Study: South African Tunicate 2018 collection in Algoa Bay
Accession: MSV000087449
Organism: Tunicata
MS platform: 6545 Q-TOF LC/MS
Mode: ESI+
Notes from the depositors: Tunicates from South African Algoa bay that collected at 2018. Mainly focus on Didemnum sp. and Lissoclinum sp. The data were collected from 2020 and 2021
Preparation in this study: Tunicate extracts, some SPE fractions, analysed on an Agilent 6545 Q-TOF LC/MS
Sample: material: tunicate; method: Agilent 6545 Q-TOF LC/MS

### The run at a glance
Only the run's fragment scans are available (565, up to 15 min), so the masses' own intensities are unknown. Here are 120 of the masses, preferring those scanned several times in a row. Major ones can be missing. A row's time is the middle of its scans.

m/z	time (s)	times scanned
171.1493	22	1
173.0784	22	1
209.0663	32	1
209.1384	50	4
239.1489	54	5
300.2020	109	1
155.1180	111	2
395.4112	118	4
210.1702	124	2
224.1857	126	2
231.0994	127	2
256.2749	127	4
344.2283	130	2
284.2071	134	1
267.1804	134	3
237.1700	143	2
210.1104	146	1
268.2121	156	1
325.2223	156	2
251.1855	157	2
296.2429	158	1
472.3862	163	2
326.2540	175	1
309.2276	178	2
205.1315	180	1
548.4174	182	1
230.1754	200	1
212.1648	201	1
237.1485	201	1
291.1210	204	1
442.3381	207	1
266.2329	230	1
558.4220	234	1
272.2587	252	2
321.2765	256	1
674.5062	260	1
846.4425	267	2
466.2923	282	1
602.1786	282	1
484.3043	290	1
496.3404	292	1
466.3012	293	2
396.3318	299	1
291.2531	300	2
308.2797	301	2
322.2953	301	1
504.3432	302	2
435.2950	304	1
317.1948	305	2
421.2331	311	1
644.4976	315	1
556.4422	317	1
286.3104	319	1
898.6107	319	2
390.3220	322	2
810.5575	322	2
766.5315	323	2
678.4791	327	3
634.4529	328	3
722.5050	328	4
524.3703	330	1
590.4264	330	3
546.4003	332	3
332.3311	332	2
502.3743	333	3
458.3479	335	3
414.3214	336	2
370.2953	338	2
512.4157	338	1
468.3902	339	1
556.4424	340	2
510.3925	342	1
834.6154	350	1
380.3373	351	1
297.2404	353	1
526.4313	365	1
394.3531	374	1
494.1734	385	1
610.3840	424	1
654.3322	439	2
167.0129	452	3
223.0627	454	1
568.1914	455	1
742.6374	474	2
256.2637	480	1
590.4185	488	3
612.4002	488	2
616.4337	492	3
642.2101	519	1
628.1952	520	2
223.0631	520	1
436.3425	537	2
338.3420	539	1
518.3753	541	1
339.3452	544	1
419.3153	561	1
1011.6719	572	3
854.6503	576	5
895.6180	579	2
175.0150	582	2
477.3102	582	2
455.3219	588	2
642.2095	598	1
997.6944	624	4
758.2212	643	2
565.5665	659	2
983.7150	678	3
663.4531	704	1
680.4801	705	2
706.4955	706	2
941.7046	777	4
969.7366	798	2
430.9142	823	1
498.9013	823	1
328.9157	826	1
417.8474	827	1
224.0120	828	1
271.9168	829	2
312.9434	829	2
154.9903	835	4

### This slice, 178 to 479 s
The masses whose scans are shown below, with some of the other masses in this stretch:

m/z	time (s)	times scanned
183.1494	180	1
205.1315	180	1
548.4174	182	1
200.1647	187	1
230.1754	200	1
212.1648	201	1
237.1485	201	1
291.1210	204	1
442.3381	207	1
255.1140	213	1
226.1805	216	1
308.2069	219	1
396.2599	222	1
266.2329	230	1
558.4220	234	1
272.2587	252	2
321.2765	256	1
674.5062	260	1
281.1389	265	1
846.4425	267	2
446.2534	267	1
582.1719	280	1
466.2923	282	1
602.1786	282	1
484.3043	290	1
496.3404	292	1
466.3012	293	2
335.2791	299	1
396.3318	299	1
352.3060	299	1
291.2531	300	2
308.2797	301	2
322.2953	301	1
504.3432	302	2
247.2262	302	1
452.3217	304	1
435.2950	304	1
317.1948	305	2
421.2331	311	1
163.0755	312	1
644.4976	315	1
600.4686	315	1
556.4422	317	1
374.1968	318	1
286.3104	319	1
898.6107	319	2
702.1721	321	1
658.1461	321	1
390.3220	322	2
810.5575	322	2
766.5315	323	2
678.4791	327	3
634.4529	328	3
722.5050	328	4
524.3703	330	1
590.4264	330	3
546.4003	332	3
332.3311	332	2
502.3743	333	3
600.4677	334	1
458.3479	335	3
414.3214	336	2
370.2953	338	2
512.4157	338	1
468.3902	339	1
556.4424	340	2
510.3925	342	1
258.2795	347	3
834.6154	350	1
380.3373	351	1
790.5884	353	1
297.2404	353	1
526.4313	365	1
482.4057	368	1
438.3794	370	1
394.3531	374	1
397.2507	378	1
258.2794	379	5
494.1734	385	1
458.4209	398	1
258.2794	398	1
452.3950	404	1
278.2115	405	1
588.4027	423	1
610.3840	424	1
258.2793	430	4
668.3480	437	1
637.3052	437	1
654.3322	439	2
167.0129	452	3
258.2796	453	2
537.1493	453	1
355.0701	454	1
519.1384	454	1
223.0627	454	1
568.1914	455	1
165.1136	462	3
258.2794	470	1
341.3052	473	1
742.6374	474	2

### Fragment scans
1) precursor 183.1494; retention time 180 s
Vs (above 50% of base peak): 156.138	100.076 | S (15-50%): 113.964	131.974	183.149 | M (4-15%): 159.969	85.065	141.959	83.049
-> Likely formula C10H18N2O ([M+H]+, ion C10H19N2O+). Estimated probability 0.94.
Peaks:
  183.149 = C10H19N2O+ precursor
  156.138 = C9H18NO+
  100.076 = C5H10NO+
  85.065 = C5H9O+
  83.049 = C5H7O+

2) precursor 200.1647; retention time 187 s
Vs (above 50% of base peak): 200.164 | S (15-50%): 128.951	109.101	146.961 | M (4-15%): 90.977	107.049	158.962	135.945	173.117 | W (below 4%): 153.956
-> Ion formula probably C11H22NO2+. This spectrum alone may not be enough to confirm it.

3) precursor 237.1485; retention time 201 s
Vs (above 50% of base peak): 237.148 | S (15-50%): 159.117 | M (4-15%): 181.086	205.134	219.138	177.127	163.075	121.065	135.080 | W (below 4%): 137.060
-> Likely formula C14H20O3 ([M+H]+, ion C14H21O3+). Estimated probability 0.86.
Peaks:
  237.148 = C14H21O3+ precursor
  219.138 = C14H19O2+
  181.086 = C10H13O3+
  177.127 = C12H17O+
  163.075 = C10H11O2+
  159.117 = C12H15+
  137.060 = C8H9O2+
  135.080 = C9H11O+
  121.065 = C8H9O+

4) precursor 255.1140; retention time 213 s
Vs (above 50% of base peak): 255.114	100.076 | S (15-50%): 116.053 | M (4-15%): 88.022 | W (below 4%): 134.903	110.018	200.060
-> Tentatively diethylcarbamothioyl N,N-diethylcarbamate, CCN(CC)C(=O)OC(=S)N(CC)CC (C10H20N2O2S, [M+Na]+). Estimated probability 0.57.
Peaks:
  255.114 = C10H20N2NaO2S+ precursor
  116.053 = C5H10NS+
  100.076 = C5H10NO+
  88.022 = C3H6NS+

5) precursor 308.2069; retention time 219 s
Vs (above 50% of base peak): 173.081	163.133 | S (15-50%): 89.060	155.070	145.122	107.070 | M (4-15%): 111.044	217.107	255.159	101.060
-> Composition C14H30NO6+; not identified further. Estimated probability 1.00.
Peaks:
  255.159 = C14H23O4+
  163.133 = C8H19O3+
  155.070 = C8H11O3+
  145.122 = C8H17O2+
  111.044 = C6H7O2+
  107.070 = C4H11O3+
  101.060 = C5H9O2+
  89.060 = C4H9O2+

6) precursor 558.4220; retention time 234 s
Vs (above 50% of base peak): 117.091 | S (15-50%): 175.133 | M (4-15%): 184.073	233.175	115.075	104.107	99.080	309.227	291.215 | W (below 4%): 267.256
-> Tentatively PPG (9), CC(O)COC(C)COC(C)COC(C)COC(C)COC(C)COC(C)COC(C)COC(C)CO (C27H56O10, [M+NH4]+). Estimated probability 0.66. Class: Organooxygen compounds.
Structure candidates for C27H56O10 [M+NH4]+, most likely first:
  66% PPG (9), CC(O)COC(C)COC(C)COC(C)COC(C)COC(C)COC(C)COC(C)COC(C)CO
  34% not listed
Peaks:
  309.227 = C15H33O6+
  291.215 = C15H31O5+
  233.175 = C12H25O4+
  175.133 = C9H19O3+
  117.091 = C6H13O2+
  115.075 = C6H11O2+
  99.080 = C6H11O+

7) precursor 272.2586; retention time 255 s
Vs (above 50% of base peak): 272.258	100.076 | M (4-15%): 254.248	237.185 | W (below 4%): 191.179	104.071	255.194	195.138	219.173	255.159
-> Likely formula C16H33NO2 ([M+H]+, ion C16H34NO2+). Estimated probability 0.87.
Peaks:
  272.258 = C16H34NO2+ precursor
  254.248 = C16H32NO+
  191.179 = C14H23+
  104.071 = C4H10NO2+
  100.076 = C5H10NO+

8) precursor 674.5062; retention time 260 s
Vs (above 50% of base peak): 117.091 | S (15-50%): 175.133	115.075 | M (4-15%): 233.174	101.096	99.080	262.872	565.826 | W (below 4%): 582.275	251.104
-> Tentatively PPG (11), CC(O)COC(C)COC(C)COC(C)COC(C)COC(C)COC(C)COC(C)COC(C)COC(C)COC(C)CO (C33H68O12, [M+NH4]+). Estimated probability 0.70.
Structure candidates for C33H68O12 [M+NH4]+, most likely first:
  70% PPG (11), CC(O)COC(C)COC(C)COC(C)COC(C)COC(C)COC(C)COC(C)COC(C)COC(C)COC(C)CO
  30% not listed
Peaks:
  233.174 = C12H25O4+
  175.133 = C9H19O3+
  117.091 = C6H13O2+
  115.075 = C6H11O2+
  101.096 = C6H13O+
  99.080 = C6H11O+

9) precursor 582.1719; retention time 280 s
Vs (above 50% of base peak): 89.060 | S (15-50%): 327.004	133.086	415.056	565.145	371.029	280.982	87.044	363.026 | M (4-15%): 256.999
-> Losses from the precursor: NH3 to 565.145. Low-mass fragments fit 89.060 C4H9O2+, 87.044 C4H7O2+. Possible markers: 89.060 (polyethylene glycol unit).

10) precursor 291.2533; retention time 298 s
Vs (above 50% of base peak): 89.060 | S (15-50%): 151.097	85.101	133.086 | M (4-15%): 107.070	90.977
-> Composition C16H35O4+; not identified further. Estimated probability 1.00.
Peaks:
  151.097 = C6H15O4+
  107.070 = C4H11O3+
  85.101 = C6H13+

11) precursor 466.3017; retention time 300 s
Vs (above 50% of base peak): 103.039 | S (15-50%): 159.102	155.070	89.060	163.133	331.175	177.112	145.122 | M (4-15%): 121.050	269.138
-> Likely formula C22H40O9 ([M+NH4]+, ion C22H44NO9+). Estimated probability 0.93.
Peaks:
  177.112 = C8H17O4+
  163.133 = C8H19O3+
  159.102 = C8H15O3+
  155.070 = C8H11O3+
  145.122 = C8H17O2+
  121.050 = C4H9O4+
  103.039 = C4H7O3+
  89.060 = C4H9O2+

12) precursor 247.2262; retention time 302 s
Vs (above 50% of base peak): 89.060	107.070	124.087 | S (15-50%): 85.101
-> Tentatively 2-(2-decoxyethoxy)ethanol, CCCCCCCCCCOCCOCCO or a related isomer (C14H30O3, [M+H]+). Estimated probability 0.61.
Peaks:
  107.070 = C4H11O3+
  85.101 = C6H13+

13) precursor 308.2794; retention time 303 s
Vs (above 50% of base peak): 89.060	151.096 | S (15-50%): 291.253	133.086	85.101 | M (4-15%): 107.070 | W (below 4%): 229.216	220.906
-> Tentatively 2-[2-(2-decoxyethoxy)ethoxy]ethanol, CCCCCCCCCCOCCOCCOCCO or a related isomer (C16H34O4, [M+NH4]+). Estimated probability 0.56.
Peaks:
  291.253 = C16H35O4+
  151.096 = C6H15O4+
  107.070 = C4H11O3+
  85.101 = C6H13+

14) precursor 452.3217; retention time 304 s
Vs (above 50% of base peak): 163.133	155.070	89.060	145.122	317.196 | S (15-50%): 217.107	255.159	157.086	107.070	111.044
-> [M+NH4]+ of C22H42O8, probably Bis[2-(2-butoxyethoxy)ethyl] hexandioate, CCCCOCCOCCOC(=O)CCCCC(=O)OCCOCCOCCCC. Estimated probability 0.71.
Structure candidates for C22H42O8 [M+NH4]+, most likely first:
  71% Bis[2-(2-butoxyethoxy)ethyl] hexandioate, CCCCOCCOCCOC(=O)CCCCC(=O)OCCOCCOCCCC
  3% bis[2-(2-butoxyethoxy)ethyl] 2-propylpropanedioate, CCCCOCCOCCOC(=O)C(CCC)C(=O)OCCOCCOCCCC
  26% not listed
Peaks:
  217.107 = C10H17O5+
  163.133 = C8H19O3+
  157.086 = C8H13O3+
  155.070 = C8H11O3+
  145.122 = C8H17O2+
  111.044 = C6H7O2+
  107.070 = C4H11O3+
  89.060 = C4H9O2+

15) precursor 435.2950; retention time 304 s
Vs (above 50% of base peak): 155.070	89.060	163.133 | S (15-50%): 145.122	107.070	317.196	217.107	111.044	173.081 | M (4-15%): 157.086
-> Elutes with scan 14, and the two masses fit one molecule, C22H42O8, as [M+NH4]+ there and [M+H]+ here. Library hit: Bis[2-(2-butoxyethoxy)ethyl] hexandioate; C22H42O8; [M+H]+; CCCCOCCOCCOC(=O)CCCCC(=O)OCCOCCOCCCC.
Peaks:
  317.196 = C16H29O6+
  217.107 = C10H17O5+
  173.081 = C8H13O4+
  163.133 = C8H19O3+
  157.086 = C8H13O3+
  155.070 = C8H11O3+
  145.122 = C8H17O2+
  111.044 = C6H7O2+
  107.070 = C4H11O3+
  89.060 = C4H9O2+

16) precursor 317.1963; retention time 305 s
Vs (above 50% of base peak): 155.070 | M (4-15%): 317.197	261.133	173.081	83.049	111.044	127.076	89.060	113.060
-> Ion formula probably C16H29O6+. Estimated probability 0.81.
Structure candidates for C16H30O7 [M+H-H2O]+, most likely first:
  18% 6-[2-[2-(2-butoxyethoxy)ethoxy]ethoxy]-6-oxohexanoic acid, CCCCOCCOCCOCCOC(=O)CCCCC(=O)O
  6% CCCCOCCOCCOC(=O)CCCCC(=O)OCCO (in silico)
  76% not listed
Peaks:
  317.197 = C16H29O6+ precursor
  261.133 = C12H21O6+
  173.081 = C8H13O4+
  155.070 = C8H11O3+
  127.076 = C7H11O2+
  113.060 = C6H9O2+
  111.044 = C6H7O2+
  89.060 = C4H9O2+
  83.049 = C5H7O+

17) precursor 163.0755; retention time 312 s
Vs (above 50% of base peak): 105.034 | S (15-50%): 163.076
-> Likely formula C10H10O2 ([M+H]+, ion C10H11O2+). Estimated probability 0.90.
Peaks:
  163.076 = C10H11O2+ precursor
  105.034 = C7H5O+

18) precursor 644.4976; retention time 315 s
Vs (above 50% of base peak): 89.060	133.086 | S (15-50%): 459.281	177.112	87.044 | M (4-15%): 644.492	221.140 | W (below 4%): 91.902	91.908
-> Likely formula C32H66O11 ([M+NH4]+, ion C32H70NO11+). Estimated probability 0.90.
Structure candidates for C32H66O11 [M+NH4]+, most likely first:
  37% CCCCCCCCCCCCOCCOCCOCCOCCOCCOCCOCCOCCOCCOCCO
  6% CC(C)CC(C)CC(CC(C)C)OCCOCCOCCOCCOCCOCCOCCOCCOCCOCCO
  4% CCCCCCCCCCC(C)OCCOCCOCCOCCOCCOCCOCCOCCOCCOCCO (in silico)
  53% not listed
Peaks:
  644.492 = C32H70NO11+ precursor
  459.281 = C20H43O11+
  177.112 = C8H17O4+
  133.086 = C6H13O3+
  89.060 = C4H9O2+
  87.044 = C4H7O2+

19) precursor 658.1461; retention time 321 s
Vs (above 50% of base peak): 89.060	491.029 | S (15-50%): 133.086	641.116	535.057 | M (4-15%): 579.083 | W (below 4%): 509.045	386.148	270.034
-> Low-mass fragments fit 89.060 C4H9O2+. Possible markers: 89.060 (polyethylene glycol unit).

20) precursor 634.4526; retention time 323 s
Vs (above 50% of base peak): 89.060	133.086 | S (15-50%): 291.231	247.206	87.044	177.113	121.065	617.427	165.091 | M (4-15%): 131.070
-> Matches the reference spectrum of Nonoxynol-9. Formula C33H60O10, ion [M+NH4]+, structure CCCCCCCCCc1ccc(OCCOCCOCCOCCOCCOCCOCCOCCOCCO)cc1.
Peaks:
  617.427 = C33H61O10+
  291.231 = C19H31O2+
  247.206 = C17H27O+
  177.113 = C8H17O4+
  165.091 = C10H13O2+
  133.086 = C6H13O3+
  131.070 = C6H11O3+
  121.065 = C8H9O+
  89.060 = C4H9O2+
  87.044 = C4H7O2+

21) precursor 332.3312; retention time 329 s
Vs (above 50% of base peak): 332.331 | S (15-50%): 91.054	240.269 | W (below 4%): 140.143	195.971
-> [M]+ of C23H42N: Benzyl-dimethyl-tetradecylammonium, CCCCCCCCCCCCCC[N+](C)(C)Cc1ccccc1, or an isomer much like it. Estimated probability 0.99.
Peaks:
  332.331 = C23H42N+ precursor
  240.269 = C16H34N+
  140.143 = C9H18N+
  91.054 = C7H7+

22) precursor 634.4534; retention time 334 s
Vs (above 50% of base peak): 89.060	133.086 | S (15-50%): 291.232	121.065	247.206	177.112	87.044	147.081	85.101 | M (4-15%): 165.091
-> C33H60O10, seen as [M+NH4]+. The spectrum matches Nonoxynol-9, C(COCCOCCOCCOCCO)OCCOCCOCCOCCOc1ccc(CCCCCCCCC)cc1 (MSI level 2). Isomers are not excluded.
Peaks:
  291.232 = C19H31O2+
  247.206 = C17H27O+
  177.112 = C8H17O4+
  165.091 = C10H13O2+
  147.081 = C10H11O+
  133.086 = C6H13O3+
  121.065 = C8H9O+
  89.060 = C4H9O2+
  87.044 = C4H7O2+
  85.101 = C6H13+

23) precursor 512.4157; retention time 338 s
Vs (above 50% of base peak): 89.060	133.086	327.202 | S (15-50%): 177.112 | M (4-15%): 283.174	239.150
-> Likely formula C26H54O8 ([M+NH4]+, ion C26H58NO8+). Estimated probability 0.96. Class: Organooxygen compounds.
Peaks:
  327.202 = C14H31O8+
  283.174 = C12H27O7+
  239.150 = C10H23O6+
  177.112 = C8H17O4+
  133.086 = C6H13O3+
  89.060 = C4H9O2+

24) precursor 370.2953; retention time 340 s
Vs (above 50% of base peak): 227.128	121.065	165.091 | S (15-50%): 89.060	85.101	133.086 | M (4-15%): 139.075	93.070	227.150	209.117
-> Likely formula C21H36O4 ([M+NH4]+, ion C21H40NO4+). Estimated probability 0.99.
Structure candidates for C21H36O4 [M+NH4]+, most likely first:
  29% CCCCCCC(C)(C)c1ccc(OCCOCCOCCO)cc1
  71% not listed
Peaks:
  227.128 = C12H19O4+
  165.091 = C10H13O2+
  139.075 = C8H11O2+
  121.065 = C8H9O+
  93.070 = C7H9+
  85.101 = C6H13+

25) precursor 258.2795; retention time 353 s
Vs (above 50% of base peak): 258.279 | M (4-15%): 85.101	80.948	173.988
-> Composition C16H36NO+; not identified further.

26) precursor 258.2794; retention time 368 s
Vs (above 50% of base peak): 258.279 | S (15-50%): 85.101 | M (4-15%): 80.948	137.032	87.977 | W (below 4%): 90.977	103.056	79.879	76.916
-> Composition C16H36NO+; not identified further. A better scan would help confirm this.

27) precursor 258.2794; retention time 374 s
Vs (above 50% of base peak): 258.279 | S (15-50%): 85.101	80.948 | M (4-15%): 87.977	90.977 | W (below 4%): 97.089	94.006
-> Ion formula probably C16H36NO+. A better scan would help confirm this.

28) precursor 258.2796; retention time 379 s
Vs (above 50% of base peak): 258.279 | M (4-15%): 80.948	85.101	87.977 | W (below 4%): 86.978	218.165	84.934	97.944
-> Composition C16H36NO+; not identified further. A better scan would help confirm this.

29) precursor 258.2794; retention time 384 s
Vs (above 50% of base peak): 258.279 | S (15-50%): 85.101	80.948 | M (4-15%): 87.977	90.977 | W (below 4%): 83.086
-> Composition C16H36NO+; not identified further. A better scan would help confirm this.

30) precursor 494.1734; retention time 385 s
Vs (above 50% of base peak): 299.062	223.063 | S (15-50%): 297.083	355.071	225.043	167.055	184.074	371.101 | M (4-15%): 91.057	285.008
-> Reads as siloxane background ion. Estimated probability 0.95.

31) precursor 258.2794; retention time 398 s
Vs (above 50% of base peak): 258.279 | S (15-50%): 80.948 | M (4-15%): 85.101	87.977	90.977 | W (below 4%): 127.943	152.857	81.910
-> Composition C16H36NO+; not identified further. A better scan would help confirm this.

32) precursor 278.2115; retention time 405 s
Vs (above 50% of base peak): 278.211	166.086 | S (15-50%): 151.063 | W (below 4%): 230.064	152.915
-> [M+H]+ of C17H27NO2, probably 2-Ethylhexyl 4-(dimethylamino)benzoate, CCCCC(CC)COC(=O)c1ccc(N(C)C)cc1. Estimated probability 0.71. Class: Benzene and substituted derivatives.
Structure candidates for C17H27NO2 [M+H]+, most likely first:
  71% 2-Ethylhexyl 4-(dimethylamino)benzoate, CCCCC(CC)COC(=O)c1ccc(N(C)C)cc1
  19% Terbucarb, CNC(=O)Oc1c(C(C)(C)C)cc(C)cc1C(C)(C)C
  5% octyl 4-(dimethylamino)benzoate, CCCCCCCCOC(=O)c1ccc(N(C)C)cc1
  5% not listed
Peaks:
  278.211 = C17H28NO2+ precursor
  166.086 = C9H12NO2+
  151.063 = C8H9NO2+•

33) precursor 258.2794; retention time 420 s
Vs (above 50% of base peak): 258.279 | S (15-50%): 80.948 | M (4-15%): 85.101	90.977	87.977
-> Composition C16H36NO+; not identified further. A better scan would help confirm this.

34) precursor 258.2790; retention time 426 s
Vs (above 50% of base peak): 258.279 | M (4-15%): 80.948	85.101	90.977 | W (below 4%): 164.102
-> Ion formula probably C16H36NO+.

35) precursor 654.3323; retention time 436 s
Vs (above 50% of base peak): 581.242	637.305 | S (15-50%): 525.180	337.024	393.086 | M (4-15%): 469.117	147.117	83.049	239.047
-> Tentatively CC(C)(C)c1ccc(OP2(=O)OCC3(CO2)COP(=O)(Oc2ccc(C(C)(C)C)cc2C(C)(C)C)OC3)c(C(C)(C)C)c1 (C33H50O8P2, [M+NH4]+). Estimated probability 0.66. Class: Organic phosphoric acids and derivatives.
Structure candidates for C33H50O8P2 [M+NH4]+, most likely first:
  66% CC(C)(C)c1ccc(OP2(=O)OCC3(CO2)COP(=O)(Oc2ccc(C(C)(C)C)cc2C(C)(C)C)OC3)c(C(C)(C)C)c1
  34% not listed
Peaks:
  637.305 = C33H51O8P2+
  581.242 = C29H43O8P2+
  525.180 = C25H35O8P2+
  469.117 = C21H27O8P2+
  393.086 = C15H23O8P2+
  337.024 = C11H15O8P2+
  239.047 = C11H12O4P+
  147.117 = C11H15+
  83.049 = C5H7O+

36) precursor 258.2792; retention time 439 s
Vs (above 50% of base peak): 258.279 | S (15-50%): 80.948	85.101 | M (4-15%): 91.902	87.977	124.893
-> Ion formula probably C16H36NO+.

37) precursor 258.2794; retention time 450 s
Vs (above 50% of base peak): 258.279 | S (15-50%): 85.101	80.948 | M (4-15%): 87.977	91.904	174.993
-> Composition C16H36NO+; not identified further.

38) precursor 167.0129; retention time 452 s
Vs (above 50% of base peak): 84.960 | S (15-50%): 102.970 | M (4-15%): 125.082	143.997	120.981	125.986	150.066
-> Reads as inorganic or metal-containing ion. Estimated probability 0.80.

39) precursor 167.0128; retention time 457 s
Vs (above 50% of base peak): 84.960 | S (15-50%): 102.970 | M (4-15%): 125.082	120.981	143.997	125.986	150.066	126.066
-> Reads as inorganic or metal-containing ion. Estimated probability 0.80.

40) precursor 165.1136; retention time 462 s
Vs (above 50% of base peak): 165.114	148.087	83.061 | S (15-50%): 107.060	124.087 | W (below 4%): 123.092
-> Composition C8H13N4+; not identified further. Estimated probability 1.00.
Peaks:
  165.114 = C8H13N4+ precursor
  148.087 = C8H10N3+
  124.087 = C6H10N3+
  123.092 = C7H11N2+
  107.060 = C6H7N2+
  83.061 = C4H7N2+

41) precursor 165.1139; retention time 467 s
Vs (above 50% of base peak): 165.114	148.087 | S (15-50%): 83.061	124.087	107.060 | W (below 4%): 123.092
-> Composition C8H13N4+; not identified further. Estimated probability 1.00.
Peaks:
  165.114 = C8H13N4+ precursor
  148.087 = C8H10N3+
  124.087 = C6H10N3+
  123.092 = C7H11N2+
  107.060 = C6H7N2+
  83.061 = C4H7N2+

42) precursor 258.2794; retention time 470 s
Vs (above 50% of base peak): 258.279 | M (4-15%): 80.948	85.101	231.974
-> Ion formula probably C16H36NO+.

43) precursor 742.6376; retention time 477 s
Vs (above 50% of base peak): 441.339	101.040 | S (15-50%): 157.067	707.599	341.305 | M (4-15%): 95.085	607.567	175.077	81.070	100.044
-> [M+NH4]+ of DG 18:0_26:6, C47H80O5 (rule-based lipid annotation). Chain lengths come from the fragments; sn-positions and double-bond positions are open.
Peaks:
  707.599 = C47H79O4+
  607.567 = C39H75O4+
  441.339 = C29H45O3+
  341.305 = C21H41O3+
  95.085 = C7H11+
  81.070 = C6H9+

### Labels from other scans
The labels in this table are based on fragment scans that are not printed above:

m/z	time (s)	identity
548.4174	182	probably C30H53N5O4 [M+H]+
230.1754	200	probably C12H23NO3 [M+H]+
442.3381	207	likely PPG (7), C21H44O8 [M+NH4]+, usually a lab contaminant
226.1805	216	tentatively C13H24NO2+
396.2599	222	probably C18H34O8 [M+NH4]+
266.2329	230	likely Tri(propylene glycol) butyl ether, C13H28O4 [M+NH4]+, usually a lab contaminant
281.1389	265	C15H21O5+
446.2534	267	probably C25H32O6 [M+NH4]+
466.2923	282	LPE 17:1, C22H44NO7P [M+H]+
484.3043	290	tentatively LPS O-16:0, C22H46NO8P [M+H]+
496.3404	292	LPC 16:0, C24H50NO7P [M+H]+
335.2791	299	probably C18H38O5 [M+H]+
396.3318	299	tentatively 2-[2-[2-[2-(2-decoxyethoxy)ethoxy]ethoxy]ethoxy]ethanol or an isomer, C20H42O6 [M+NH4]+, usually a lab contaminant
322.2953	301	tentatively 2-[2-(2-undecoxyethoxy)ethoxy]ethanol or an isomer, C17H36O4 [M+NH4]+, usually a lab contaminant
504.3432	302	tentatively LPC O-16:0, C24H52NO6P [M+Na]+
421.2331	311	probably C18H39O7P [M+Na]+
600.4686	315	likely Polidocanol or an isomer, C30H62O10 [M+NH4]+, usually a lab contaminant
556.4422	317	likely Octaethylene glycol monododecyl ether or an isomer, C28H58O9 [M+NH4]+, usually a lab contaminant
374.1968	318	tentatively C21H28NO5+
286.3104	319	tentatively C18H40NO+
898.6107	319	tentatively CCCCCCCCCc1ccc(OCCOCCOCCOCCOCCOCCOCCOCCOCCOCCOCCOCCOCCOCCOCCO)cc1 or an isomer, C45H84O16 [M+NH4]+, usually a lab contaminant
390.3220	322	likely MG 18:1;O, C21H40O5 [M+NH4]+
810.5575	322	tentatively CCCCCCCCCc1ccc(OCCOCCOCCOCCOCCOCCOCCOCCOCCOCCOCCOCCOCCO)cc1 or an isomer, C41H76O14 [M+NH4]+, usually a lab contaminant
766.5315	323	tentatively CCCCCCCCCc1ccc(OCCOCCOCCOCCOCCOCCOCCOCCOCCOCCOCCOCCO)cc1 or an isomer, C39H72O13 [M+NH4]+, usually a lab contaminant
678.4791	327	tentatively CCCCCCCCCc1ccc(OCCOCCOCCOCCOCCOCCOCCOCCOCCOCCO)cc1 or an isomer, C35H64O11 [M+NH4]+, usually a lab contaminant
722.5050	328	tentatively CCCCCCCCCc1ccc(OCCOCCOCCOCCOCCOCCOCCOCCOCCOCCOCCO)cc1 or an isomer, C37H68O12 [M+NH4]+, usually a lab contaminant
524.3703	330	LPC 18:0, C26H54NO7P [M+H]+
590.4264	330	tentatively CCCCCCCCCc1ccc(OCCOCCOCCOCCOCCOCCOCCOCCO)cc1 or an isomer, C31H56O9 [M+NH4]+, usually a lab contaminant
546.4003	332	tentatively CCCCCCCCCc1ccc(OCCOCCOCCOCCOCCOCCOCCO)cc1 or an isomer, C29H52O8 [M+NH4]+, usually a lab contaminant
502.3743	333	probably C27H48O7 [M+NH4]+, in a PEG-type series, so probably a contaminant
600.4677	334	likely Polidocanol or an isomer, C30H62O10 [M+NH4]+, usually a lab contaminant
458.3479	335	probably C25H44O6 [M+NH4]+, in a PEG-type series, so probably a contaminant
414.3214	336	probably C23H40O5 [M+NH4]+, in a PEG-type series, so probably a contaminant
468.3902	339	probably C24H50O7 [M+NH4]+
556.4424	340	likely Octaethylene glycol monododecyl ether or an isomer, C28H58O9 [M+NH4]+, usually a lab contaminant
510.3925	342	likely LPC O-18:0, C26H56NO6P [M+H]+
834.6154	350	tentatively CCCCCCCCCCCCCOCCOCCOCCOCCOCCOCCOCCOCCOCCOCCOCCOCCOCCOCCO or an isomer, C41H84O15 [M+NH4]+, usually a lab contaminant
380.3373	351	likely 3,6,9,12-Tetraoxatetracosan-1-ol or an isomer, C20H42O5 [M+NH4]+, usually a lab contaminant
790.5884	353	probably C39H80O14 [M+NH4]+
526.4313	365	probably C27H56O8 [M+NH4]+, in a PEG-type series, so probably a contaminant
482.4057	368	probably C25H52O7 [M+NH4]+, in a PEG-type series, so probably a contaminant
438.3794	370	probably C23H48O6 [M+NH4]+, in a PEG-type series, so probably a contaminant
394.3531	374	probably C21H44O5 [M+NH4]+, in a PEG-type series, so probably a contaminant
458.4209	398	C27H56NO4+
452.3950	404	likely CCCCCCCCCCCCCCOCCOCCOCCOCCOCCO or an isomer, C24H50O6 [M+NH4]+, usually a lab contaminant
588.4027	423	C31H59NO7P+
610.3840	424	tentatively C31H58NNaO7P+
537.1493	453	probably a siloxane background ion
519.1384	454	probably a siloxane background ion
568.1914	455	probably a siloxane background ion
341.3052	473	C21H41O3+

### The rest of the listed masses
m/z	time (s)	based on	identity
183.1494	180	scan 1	probably C10H18N2O [M+H]+
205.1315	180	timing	probably [M+Na]+ of the molecule that gives 183.1494 (C10H18N2O)
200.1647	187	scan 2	tentatively C11H22NO2+
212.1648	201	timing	probably [M+H-H2O]+ of the molecule that gives 230.1754 (C12H23NO3)
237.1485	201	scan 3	probably C14H20O3 [M+H]+
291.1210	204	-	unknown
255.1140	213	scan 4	tentatively diethylcarbamothioyl N,N-diethylcarbamate, C10H20N2O2S [M+Na]+
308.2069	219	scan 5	C14H30NO6+
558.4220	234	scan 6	tentatively PPG (9), C27H56O10 [M+NH4]+, usually a lab contaminant
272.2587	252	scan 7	probably C16H33NO2 [M+H]+
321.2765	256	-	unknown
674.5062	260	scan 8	tentatively PPG (11), C33H68O12 [M+NH4]+, usually a lab contaminant
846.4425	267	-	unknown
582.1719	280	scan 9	unknown
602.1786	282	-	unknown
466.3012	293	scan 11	probably C22H40O9 [M+NH4]+
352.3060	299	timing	probably [M+NH4]+ of the molecule that gives 335.2791 (C18H38O5)
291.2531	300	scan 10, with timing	probably [M+H]+ of the molecule that gives 308.2797 (tentatively 2-[2-(2-decoxyethoxy)ethoxy]ethanol or an isomer), usually a lab contaminant
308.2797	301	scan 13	tentatively 2-[2-(2-decoxyethoxy)ethoxy]ethanol or an isomer, C16H34O4 [M+NH4]+, usually a lab contaminant
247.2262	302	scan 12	tentatively 2-(2-decoxyethoxy)ethanol or an isomer, C14H30O3 [M+H]+, usually a lab contaminant
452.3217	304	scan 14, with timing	probably [M+NH4]+ of the molecule that gives 435.2950 (putatively Bis[2-(2-butoxyethoxy)ethyl] hexandioate), usually a lab contaminant
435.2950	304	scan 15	putatively Bis[2-(2-butoxyethoxy)ethyl] hexandioate, C22H42O8 [M+H]+, usually a lab contaminant
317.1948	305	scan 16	tentatively C16H29O6+
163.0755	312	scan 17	probably C10H10O2 [M+H]+
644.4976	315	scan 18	probably C32H66O11 [M+NH4]+
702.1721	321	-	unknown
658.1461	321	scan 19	unknown
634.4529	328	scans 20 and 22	putatively Nonoxynol-9, C33H60O10 [M+NH4]+, usually a lab contaminant
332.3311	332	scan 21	Benzyl-dimethyl-tetradecylammonium or an isomer, C23H42N [M]+, usually a lab contaminant
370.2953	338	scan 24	probably C21H36O4 [M+NH4]+, in a PEG-type series, so probably a contaminant
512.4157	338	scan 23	probably C26H54O8 [M+NH4]+
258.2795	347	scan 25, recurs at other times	probably C16H36NO+ (perhaps background, or a peak's tail)
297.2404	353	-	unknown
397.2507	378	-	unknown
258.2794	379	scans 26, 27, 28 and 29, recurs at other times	probably C16H36NO+ (perhaps background, or a peak's tail)
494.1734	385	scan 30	probably a siloxane background ion
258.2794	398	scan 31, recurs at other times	probably C16H36NO+ (perhaps background, or a peak's tail)
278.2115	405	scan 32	likely 2-Ethylhexyl 4-(dimethylamino)benzoate, C17H27NO2 [M+H]+
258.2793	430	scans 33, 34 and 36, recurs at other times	probably C16H36NO+ (perhaps background, or a peak's tail)
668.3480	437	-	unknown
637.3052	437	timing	probably [M+H]+ of the molecule that gives 654.3322 (C33H50O8P2), usually a lab contaminant
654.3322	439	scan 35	tentatively CC(C)(C)c1ccc(OP2(=O)OCC3(CO2)COP(=O)(Oc2ccc(C(C)(C)C)cc2C(C)(C)C)OC3)c(C(C)(C)C)c1, C33H50O8P2 [M+NH4]+, usually a lab contaminant
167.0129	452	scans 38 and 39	probably an inorganic or metal-containing ion
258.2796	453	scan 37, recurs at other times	probably C16H36NO+ (perhaps background, or a peak's tail)
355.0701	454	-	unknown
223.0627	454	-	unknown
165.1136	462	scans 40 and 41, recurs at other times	C8H13N4+ (perhaps background, or a peak's tail)
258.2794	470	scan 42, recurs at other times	tentatively C16H36NO+ (perhaps background, or a peak's tail)
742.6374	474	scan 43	DG 18:0_26:6, C47H80O5 [M+NH4]+

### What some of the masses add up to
- At 180 s, 2 masses probably come from one molecule, C10H18N2O: 183.1494 [M+H]+ and 205.1315 [M+Na]+.
- At 200 s, 2 masses probably come from one molecule, C12H23NO3: 230.1754 [M+H]+ and 212.1648 [M+H-H2O]+.
- At 299 s, 2 masses probably come from one molecule, C18H38O5: 335.2791 [M+H]+ and 352.3060 [M+NH4]+.
- At 301 s, 2 masses probably come from one molecule, tentatively 2-[2-(2-decoxyethoxy)ethoxy]ethanol or an isomer (C16H34O4), usually a lab contaminant: 308.2797 [M+NH4]+ and 291.2531 [M+H]+.
- At 304 s, 2 masses probably come from one molecule, putatively Bis[2-(2-butoxyethoxy)ethyl] hexandioate (C22H42O8), usually a lab contaminant: 435.2950 [M+H]+ and 452.3217 [M+NH4]+.
- At 439 s, 2 masses probably come from one molecule, tentatively CC(C)(C)c1ccc(OP2(=O)OCC3(CO2)COP(=O)(Oc2ccc(C(C)(C)C)cc2C(C)(C)C)OC3)c(C(C)(C)C)c1 (C33H50O8P2), usually a lab contaminant: 654.3322 [M+NH4]+ and 637.3052 [M+H]+.